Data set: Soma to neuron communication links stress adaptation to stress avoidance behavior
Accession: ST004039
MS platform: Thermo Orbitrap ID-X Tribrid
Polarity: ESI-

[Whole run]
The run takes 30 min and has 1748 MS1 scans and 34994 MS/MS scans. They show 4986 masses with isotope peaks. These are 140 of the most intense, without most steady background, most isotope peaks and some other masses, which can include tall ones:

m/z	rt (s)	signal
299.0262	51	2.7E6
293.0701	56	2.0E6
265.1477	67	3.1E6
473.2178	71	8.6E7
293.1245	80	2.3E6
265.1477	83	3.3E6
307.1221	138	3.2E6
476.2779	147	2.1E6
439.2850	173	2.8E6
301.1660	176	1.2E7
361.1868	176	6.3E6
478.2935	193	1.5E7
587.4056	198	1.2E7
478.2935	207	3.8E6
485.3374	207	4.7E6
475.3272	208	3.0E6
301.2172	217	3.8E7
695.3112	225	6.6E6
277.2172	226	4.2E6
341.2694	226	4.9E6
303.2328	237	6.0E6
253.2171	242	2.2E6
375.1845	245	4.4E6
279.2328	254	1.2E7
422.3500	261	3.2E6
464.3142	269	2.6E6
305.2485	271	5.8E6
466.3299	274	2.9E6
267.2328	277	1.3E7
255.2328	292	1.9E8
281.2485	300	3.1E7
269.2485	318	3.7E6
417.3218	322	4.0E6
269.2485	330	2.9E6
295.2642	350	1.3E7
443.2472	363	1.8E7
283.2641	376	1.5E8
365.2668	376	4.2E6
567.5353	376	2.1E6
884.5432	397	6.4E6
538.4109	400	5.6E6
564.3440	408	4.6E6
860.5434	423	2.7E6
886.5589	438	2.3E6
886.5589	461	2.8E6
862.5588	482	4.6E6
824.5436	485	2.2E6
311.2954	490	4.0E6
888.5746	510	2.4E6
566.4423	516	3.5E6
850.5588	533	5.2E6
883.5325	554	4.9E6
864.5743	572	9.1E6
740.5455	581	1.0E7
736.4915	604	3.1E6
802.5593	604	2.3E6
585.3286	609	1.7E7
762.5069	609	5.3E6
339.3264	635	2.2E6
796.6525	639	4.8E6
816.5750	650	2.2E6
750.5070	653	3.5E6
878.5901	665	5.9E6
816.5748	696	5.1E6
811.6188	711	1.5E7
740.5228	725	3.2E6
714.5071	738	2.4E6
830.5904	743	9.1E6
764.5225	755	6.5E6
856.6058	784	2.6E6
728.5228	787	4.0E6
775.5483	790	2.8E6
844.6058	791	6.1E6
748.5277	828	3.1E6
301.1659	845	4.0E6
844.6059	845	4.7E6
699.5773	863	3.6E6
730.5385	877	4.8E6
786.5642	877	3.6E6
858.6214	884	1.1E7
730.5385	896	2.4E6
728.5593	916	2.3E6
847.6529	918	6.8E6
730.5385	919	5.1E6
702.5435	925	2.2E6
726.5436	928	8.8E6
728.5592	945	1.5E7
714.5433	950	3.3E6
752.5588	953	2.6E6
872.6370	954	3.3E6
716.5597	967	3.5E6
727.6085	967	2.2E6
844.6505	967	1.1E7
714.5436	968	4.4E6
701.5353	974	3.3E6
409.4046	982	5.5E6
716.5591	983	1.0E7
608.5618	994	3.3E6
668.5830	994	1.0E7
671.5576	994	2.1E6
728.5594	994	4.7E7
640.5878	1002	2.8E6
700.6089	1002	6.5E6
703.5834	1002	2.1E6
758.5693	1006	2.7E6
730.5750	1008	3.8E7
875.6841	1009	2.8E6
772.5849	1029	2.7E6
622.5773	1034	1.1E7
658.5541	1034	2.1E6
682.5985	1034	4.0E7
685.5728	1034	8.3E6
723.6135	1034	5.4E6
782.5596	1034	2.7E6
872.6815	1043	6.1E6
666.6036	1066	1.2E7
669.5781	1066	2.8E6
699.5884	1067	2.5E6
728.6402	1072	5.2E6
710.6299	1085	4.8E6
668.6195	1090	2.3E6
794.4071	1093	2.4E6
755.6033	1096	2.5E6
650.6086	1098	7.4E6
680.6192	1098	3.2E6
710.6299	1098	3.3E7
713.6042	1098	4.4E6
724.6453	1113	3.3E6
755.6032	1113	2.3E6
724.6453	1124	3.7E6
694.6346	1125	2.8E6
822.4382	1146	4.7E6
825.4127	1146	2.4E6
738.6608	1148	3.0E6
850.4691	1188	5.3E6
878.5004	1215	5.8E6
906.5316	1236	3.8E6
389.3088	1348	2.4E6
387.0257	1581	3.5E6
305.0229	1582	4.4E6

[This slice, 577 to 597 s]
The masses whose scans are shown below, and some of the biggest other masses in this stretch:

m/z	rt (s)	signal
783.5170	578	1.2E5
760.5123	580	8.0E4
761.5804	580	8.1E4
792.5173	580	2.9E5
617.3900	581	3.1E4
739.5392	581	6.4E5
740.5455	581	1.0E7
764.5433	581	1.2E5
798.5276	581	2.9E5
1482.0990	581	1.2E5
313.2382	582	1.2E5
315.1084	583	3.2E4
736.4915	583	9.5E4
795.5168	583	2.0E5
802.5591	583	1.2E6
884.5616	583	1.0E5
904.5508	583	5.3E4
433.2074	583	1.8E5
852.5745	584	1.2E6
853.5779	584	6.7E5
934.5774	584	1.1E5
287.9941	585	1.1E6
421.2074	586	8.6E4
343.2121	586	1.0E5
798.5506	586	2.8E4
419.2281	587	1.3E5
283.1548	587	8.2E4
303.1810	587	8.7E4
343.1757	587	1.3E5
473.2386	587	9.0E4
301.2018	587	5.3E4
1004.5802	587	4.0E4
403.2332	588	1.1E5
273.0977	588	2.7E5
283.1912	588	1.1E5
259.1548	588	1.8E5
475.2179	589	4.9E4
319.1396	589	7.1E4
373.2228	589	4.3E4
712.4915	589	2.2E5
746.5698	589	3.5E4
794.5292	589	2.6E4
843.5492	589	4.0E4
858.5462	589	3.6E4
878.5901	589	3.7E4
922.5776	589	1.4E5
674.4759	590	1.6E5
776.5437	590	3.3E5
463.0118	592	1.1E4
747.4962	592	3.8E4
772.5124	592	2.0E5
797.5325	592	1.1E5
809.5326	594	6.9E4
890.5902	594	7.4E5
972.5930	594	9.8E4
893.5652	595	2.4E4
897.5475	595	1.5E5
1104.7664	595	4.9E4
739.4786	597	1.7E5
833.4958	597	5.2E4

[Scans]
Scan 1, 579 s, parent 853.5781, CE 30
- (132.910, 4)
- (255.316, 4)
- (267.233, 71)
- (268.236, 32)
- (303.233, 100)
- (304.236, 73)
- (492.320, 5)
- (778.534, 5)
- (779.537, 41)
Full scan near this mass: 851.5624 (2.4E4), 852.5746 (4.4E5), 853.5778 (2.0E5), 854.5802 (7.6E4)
Ion C47H83NO10P-, likely [M+CH3COO]- of C45H80NO8P; structure open. Likely class: Glycerophospholipids. The selected precursor is its M+1 isotope peak.

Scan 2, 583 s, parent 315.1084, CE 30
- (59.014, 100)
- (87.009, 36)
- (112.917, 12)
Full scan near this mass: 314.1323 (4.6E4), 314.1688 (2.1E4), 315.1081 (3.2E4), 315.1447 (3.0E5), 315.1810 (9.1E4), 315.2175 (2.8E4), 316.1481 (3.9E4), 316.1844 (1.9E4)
Ion formula C14H19O8-; adduct and structure open.
Peak assignments:
  m/z 59.014 C2H3O2-
  m/z 87.009 C3H3O3-

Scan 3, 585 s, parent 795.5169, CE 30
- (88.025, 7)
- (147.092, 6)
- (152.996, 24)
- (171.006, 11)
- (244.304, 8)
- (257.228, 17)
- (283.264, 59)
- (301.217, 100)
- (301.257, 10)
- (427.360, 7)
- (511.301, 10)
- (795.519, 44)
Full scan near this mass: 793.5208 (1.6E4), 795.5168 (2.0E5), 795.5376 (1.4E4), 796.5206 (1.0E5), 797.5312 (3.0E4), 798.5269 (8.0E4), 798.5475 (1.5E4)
The fragments point to phosphatidylglycerol (or its isomer BMP): PG 18:0_20:5, C44H77O10P, [M-H]-.
Peak assignments:
  m/z 152.996 C3H6O5P-
  m/z 171.006 C3H8O6P-
  m/z 257.228 C19H29-
  m/z 283.264 C18H35O2-
  m/z 301.217 C20H29O2-
  m/z 795.519 C44H76O10P- (precursor)

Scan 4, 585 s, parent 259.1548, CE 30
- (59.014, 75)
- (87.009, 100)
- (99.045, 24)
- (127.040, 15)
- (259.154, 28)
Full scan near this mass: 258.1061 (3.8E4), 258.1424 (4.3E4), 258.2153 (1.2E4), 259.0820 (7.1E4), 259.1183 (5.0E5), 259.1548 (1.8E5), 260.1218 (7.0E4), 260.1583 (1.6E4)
Ion formula C13H23O5-; adduct and structure open.
Peak assignments:
  m/z 59.014 C2H3O2-
  m/z 87.009 C3H3O3-
  m/z 99.045 C5H7O2-
  m/z 127.040 C6H7O3-
  m/z 259.154 C13H23O5- (precursor)

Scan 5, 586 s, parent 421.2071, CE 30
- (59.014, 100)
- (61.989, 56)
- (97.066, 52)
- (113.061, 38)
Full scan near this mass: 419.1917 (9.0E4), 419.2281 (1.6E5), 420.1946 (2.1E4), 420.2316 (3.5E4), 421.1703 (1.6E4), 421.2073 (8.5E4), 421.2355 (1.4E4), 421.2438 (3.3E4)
Best ion formula, uncertain: C19H33O10-. This scan alone may not settle the call.
Peak assignments:
  m/z 59.014 C2H3O2-
  m/z 97.066 C6H9O-
  m/z 113.061 C6H9O2-

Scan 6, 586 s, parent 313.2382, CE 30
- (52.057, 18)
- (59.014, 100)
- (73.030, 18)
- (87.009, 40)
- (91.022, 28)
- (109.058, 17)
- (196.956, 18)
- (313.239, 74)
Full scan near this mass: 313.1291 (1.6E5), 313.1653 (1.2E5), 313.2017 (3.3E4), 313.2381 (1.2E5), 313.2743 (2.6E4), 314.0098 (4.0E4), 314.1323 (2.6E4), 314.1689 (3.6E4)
Best ion formula, uncertain: C18H33O4-. May be an in-source fragment. The spectrum may be mixed.
Peak assignments:
  m/z 59.014 C2H3O2-
  m/z 73.030 C3H5O2-
  m/z 87.009 C3H3O3-
  m/z 313.239 C18H33O4- (precursor)

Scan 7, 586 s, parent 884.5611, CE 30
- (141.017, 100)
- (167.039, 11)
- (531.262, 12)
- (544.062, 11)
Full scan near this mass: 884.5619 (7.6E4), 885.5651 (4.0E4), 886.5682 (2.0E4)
Best ion formula, uncertain: C47H83NO12P-. This ion alone may not settle the call. Much of the strong signal is not assigned to this ion.

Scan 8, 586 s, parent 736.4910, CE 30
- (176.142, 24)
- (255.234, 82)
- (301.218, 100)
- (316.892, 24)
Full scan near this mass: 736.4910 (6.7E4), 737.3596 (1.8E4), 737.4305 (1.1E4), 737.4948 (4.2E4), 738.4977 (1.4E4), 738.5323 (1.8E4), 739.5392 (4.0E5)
Ion C41H71NO8P-, likely [M-H]- of C41H72NO8P; structure open. Likely class: Glycerophospholipids.
Peak assignments:
  m/z 301.218 C20H29O2-

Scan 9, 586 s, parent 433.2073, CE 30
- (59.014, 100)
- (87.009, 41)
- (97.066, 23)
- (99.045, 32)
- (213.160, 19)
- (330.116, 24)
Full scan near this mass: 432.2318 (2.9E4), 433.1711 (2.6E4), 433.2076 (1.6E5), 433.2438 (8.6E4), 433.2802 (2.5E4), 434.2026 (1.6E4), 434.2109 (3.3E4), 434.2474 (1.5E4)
Ion formula C20H33O10-; adduct and structure open.
Peak assignments:
  m/z 59.014 C2H3O2-
  m/z 87.009 C3H3O3-
  m/z 97.066 C6H9O-
  m/z 99.045 C5H7O2-

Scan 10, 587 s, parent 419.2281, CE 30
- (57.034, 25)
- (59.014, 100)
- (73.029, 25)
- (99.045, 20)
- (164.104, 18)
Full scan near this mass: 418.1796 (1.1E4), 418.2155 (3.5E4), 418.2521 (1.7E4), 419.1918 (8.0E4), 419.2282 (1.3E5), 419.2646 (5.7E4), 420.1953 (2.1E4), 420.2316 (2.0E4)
Ion formula C20H35O9-; adduct and structure open.
Peak assignments:
  m/z 57.034 C3H5O-
  m/z 59.014 C2H3O2-
  m/z 73.029 C3H5O2-
  m/z 99.045 C5H7O2-

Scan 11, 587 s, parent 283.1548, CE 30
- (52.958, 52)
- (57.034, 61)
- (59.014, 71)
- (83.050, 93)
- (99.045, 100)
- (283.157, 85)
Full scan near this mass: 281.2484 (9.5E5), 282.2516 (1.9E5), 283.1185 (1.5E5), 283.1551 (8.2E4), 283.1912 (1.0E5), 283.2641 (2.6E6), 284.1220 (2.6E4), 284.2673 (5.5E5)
Best ion formula, uncertain: C15H23O5-. The spectrum may be mixed.
Peak assignments:
  m/z 57.034 C3H5O-
  m/z 59.014 C2H3O2-
  m/z 83.050 C5H7O-
  m/z 99.045 C5H7O2-
  m/z 283.157 C15H23O5- (precursor)

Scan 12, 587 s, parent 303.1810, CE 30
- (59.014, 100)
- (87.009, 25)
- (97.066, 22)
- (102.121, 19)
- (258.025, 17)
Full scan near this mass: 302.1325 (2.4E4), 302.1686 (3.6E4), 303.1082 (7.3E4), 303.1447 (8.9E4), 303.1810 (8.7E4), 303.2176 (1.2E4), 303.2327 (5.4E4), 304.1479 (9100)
Ion formula C15H27O6-; adduct and structure open.
Peak assignments:
  m/z 59.014 C2H3O2-
  m/z 87.009 C3H3O3-
  m/z 97.066 C6H9O-

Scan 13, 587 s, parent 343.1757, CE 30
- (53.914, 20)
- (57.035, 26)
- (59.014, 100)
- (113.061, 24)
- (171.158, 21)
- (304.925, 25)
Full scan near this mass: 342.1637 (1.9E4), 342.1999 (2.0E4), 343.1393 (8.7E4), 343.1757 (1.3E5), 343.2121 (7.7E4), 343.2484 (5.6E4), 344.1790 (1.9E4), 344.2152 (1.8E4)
Ion formula C17H27O7-; adduct and structure open.
Peak assignments:
  m/z 57.035 C3H5O-
  m/z 59.014 C2H3O2-
  m/z 113.061 C6H9O2-

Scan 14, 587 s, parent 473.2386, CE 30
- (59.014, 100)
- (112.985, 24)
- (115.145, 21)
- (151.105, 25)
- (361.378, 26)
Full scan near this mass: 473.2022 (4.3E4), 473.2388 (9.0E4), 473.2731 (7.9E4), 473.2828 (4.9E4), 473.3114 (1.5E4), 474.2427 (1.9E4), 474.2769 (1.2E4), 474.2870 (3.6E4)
Best ion formula, uncertain: C23H37O10-. This scan alone may not settle the call. The spectrum may be mixed.
Peak assignments:
  m/z 59.014 C2H3O2-

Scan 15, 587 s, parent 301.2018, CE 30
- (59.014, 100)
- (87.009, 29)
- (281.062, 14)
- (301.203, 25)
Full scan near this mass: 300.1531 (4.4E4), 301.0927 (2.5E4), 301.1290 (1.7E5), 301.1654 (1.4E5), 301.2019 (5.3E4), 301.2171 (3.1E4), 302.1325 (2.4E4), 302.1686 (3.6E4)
Ion formula C16H29O5-; adduct and structure open.
Peak assignments:
  m/z 59.014 C2H3O2-
  m/z 87.009 C3H3O3-
  m/z 301.203 C16H29O5- (precursor)

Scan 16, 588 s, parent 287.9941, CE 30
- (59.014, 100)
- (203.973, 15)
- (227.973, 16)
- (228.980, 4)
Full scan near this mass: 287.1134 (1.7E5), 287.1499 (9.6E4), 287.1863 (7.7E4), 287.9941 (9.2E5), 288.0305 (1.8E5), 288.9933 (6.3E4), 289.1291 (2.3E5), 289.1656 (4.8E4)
Precursor loses C2H4O2 to 227.973. Formula candidates: C8H8N3O5P2-, score 0.69; C6H11NO8PS-, score 0.19. If right, neutral C8H9N3O5P2, [M-H]-. Assuming C8H8N3O5P2-: fragment formulas: 227.973 C6H4N3O3P2-, 203.973 C4H4N3O3P2-, 59.014 C2H3O2-.

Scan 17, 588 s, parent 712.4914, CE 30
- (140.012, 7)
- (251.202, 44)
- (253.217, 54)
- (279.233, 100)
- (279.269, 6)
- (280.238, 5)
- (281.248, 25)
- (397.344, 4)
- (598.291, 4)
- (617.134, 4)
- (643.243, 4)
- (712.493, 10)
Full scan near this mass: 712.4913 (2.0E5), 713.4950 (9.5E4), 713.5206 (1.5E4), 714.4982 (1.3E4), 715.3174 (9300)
phosphatidylethanolamine; PE 34:3; C39H72NO8P; [M-H]-. Only the total of carbons and double bonds is known.
Peak assignments:
  m/z 140.012 C2H7NO4P-
  m/z 251.202 C16H27O2-
  m/z 253.217 C16H29O2-
  m/z 279.233 C18H31O2-
  m/z 279.269 C19H35O-
  m/z 281.248 C18H33O2-
  m/z 712.493 C39H71NO8P- (precursor)

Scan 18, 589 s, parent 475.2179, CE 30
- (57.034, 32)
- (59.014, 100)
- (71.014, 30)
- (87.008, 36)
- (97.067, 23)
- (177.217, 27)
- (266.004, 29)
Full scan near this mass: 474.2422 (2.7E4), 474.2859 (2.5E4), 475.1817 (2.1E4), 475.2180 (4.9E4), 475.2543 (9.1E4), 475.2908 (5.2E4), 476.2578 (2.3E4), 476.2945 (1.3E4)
Ion formula C22H35O11-; adduct and structure open.
Peak assignments:
  m/z 57.034 C3H5O-
  m/z 59.014 C2H3O2-
  m/z 71.014 C3H3O2-
  m/z 87.008 C3H3O3-
  m/z 97.067 C6H9O-

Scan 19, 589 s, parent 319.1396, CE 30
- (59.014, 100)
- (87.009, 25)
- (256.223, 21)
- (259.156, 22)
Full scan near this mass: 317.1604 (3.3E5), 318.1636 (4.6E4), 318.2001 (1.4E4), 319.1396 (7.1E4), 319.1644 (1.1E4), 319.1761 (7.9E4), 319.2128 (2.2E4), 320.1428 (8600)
Ion formula C14H23O8-; adduct and structure open.
Peak assignments:
  m/z 59.014 C2H3O2-
  m/z 87.009 C3H3O3-

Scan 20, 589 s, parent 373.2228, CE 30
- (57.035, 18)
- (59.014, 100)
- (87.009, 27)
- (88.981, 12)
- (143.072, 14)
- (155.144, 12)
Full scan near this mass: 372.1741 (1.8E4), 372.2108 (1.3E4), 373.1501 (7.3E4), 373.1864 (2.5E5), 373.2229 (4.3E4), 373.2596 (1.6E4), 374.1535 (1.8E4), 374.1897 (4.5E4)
Ion formula C19H33O7-; adduct and structure open.
Peak assignments:
  m/z 57.035 C3H5O-
  m/z 59.014 C2H3O2-
  m/z 87.009 C3H3O3-
  m/z 143.072 C7H11O3-
  m/z 155.144 C10H19O-

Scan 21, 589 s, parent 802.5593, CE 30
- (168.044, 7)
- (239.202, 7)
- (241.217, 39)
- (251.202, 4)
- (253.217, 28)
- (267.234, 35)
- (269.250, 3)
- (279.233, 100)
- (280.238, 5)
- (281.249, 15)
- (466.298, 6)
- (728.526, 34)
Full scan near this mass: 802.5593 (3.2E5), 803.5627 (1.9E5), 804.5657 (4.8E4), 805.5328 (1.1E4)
Level 3: PC 33:2 | C41H78NO8P | [M+CH3COO]-. Sum composition; the individual chains are not resolved.
Peak assignments:
  m/z 168.044 C4H11NO4P-
  m/z 239.202 C15H27O2-
  m/z 241.217 C15H29O2-
  m/z 253.217 C16H29O2-
  m/z 267.234 C17H31O2-
  m/z 279.233 C18H31O2-
  m/z 281.249 C18H33O2-

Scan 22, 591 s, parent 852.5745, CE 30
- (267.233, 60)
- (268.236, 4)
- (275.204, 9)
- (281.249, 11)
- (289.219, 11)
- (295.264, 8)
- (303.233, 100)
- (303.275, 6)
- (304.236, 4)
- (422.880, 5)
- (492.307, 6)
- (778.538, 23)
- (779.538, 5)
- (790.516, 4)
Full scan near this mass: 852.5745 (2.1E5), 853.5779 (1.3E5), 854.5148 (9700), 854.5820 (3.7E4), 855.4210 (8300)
phosphatidylcholine; PC 17:1_20:4; C45H80NO8P; [M+CH3COO]-. Double-bond positions are not determined.
Peak assignments:
  m/z 267.233 C17H31O2-
  m/z 281.249 C18H33O2-
  m/z 295.264 C19H35O2-
  m/z 303.233 C20H31O2-
  m/z 778.538 C44H77NO8P- (loss of C3H6O2)

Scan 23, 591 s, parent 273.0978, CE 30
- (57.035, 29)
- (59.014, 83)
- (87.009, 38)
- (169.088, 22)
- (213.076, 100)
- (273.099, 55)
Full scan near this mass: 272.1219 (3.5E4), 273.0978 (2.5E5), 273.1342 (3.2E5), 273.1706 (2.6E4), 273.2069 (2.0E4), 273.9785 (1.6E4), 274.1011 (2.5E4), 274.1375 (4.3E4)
Ion formula C12H17O7-; adduct and structure open.
Peak assignments:
  m/z 57.035 C3H5O-
  m/z 59.014 C2H3O2-
  m/z 87.009 C3H3O3-
  m/z 169.088 C9H13O3-
  m/z 213.076 C10H13O5- (loss of C2H4O2)
  m/z 273.099 C12H17O7- (precursor)

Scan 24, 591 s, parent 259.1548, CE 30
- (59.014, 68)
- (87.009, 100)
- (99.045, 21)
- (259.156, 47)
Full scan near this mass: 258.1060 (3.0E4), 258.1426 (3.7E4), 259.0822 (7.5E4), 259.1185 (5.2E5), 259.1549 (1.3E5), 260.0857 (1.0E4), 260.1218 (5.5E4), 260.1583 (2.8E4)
Ion formula C13H23O5-; adduct and structure open.
Peak assignments:
  m/z 59.014 C2H3O2-
  m/z 87.009 C3H3O3-
  m/z 99.045 C5H7O2-
  m/z 259.156 C13H23O5- (precursor)

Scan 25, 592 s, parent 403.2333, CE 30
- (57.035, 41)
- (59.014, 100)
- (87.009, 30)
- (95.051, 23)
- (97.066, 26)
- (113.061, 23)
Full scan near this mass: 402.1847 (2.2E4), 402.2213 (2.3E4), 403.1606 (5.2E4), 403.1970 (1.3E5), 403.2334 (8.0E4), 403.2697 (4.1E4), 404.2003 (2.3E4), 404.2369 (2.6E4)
Ion formula C20H35O8-; adduct and structure open.
Peak assignments:
  m/z 57.035 C3H5O-
  m/z 59.014 C2H3O2-
  m/z 87.009 C3H3O3-
  m/z 95.051 C6H7O-
  m/z 97.066 C6H9O-
  m/z 113.061 C6H9O2-

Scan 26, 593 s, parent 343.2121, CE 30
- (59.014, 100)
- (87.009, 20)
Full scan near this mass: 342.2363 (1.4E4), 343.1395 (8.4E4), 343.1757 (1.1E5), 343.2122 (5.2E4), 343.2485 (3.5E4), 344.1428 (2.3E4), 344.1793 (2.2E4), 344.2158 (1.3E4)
Ion formula C18H31O6-; adduct and structure open.
Peak assignments:
  m/z 59.014 C2H3O2-
  m/z 87.009 C3H3O3-

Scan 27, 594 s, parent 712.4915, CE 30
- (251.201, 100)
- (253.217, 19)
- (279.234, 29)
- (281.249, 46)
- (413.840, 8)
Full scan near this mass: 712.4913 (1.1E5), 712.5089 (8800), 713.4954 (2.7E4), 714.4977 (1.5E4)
Ion C39H71NO8P-, likely [M-H]- of C39H72NO8P; structure open. Likely class: Glycerophospholipids.
Peak assignments:
  m/z 251.201 C16H27O2-
  m/z 253.217 C16H29O2-
  m/z 279.234 C18H31O2-
  m/z 281.249 C18H33O2-

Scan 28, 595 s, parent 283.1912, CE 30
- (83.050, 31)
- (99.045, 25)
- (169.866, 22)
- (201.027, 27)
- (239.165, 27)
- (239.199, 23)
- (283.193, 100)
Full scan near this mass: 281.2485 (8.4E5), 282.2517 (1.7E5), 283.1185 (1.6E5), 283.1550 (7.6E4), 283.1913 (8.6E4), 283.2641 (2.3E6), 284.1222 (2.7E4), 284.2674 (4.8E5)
Ion formula C16H27O4-; adduct and structure open.
Peak assignments:
  m/z 83.050 C5H7O-
  m/z 99.045 C5H7O2-
  m/z 239.165 C14H23O3- (loss of C2H4O)
  m/z 283.193 C16H27O4- (precursor)

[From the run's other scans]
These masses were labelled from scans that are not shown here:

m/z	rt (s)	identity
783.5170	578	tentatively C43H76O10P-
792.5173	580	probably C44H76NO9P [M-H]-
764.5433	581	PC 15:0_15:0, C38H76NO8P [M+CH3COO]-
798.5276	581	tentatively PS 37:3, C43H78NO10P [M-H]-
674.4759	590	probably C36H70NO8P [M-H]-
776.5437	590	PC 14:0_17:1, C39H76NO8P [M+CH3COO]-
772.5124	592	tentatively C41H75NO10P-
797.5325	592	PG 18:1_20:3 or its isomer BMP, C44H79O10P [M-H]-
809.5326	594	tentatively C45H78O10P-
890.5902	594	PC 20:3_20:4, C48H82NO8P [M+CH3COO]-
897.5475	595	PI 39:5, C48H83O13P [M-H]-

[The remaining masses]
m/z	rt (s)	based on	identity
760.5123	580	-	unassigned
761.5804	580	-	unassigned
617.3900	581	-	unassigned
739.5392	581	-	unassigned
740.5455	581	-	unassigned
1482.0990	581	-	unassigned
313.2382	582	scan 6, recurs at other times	tentatively C18H33O4- (the spectrum may be mixed) (perhaps background, or a peak's tail)
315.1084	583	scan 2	C14H19O8-
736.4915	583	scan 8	probably C41H72NO8P [M-H]-
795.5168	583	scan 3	PG 18:0_20:5 or its isomer BMP, C44H77O10P [M-H]-
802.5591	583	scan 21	PC 33:2, C41H78NO8P [M+CH3COO]-
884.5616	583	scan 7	tentatively C47H83NO12P- (the spectrum may be mixed)
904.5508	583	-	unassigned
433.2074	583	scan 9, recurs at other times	C20H33O10- (perhaps background, or a peak's tail)
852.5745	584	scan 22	PC 17:1_20:4, C45H80NO8P [M+CH3COO]-
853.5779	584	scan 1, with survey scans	probably an isotope peak of 852.5745
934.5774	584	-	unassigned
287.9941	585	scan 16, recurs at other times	unassigned (perhaps background, or a peak's tail)
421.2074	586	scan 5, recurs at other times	tentatively C19H33O10- (perhaps background, or a peak's tail)
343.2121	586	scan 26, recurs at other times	C18H31O6- (perhaps background, or a peak's tail)
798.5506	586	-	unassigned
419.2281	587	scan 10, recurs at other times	C20H35O9- (perhaps background, or a peak's tail)
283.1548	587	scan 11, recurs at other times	tentatively C15H23O5- (the spectrum may be mixed) (perhaps background, or a peak's tail)
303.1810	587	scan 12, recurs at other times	C15H27O6- (perhaps background, or a peak's tail)
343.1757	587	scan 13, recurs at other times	C17H27O7- (perhaps background, or a peak's tail)
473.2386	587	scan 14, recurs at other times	tentatively C23H37O10- (the spectrum may be mixed) (perhaps background, or a peak's tail)
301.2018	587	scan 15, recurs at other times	C16H29O5- (perhaps background, or a peak's tail)
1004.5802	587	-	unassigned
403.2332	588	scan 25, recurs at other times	C20H35O8- (perhaps background, or a peak's tail)
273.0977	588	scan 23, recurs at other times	C12H17O7- (perhaps background, or a peak's tail)
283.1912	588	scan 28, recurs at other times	C16H27O4- (perhaps background, or a peak's tail)
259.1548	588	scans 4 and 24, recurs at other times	C13H23O5- (perhaps background, or a peak's tail)
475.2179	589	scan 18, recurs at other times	C22H35O11- (perhaps background, or a peak's tail)
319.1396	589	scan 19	C14H23O8-
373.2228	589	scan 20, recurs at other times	C19H33O7- (perhaps background, or a peak's tail)
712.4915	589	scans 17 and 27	PE 34:3, C39H72NO8P [M-H]-
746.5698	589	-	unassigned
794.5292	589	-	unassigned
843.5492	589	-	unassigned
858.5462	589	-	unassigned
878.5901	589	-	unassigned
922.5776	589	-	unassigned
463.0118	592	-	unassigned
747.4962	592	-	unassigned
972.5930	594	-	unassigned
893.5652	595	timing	probably [M+NO3]- of the molecule that gives 890.5902 (PC 20:3_20:4)
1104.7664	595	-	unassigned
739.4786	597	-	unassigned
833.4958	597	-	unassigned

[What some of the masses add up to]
- At 594 s, 2 masses probably come from one molecule, PC 20:3_20:4 (C48H82NO8P): 890.5902 [M+CH3COO]- and 893.5652 [M+NO3]-.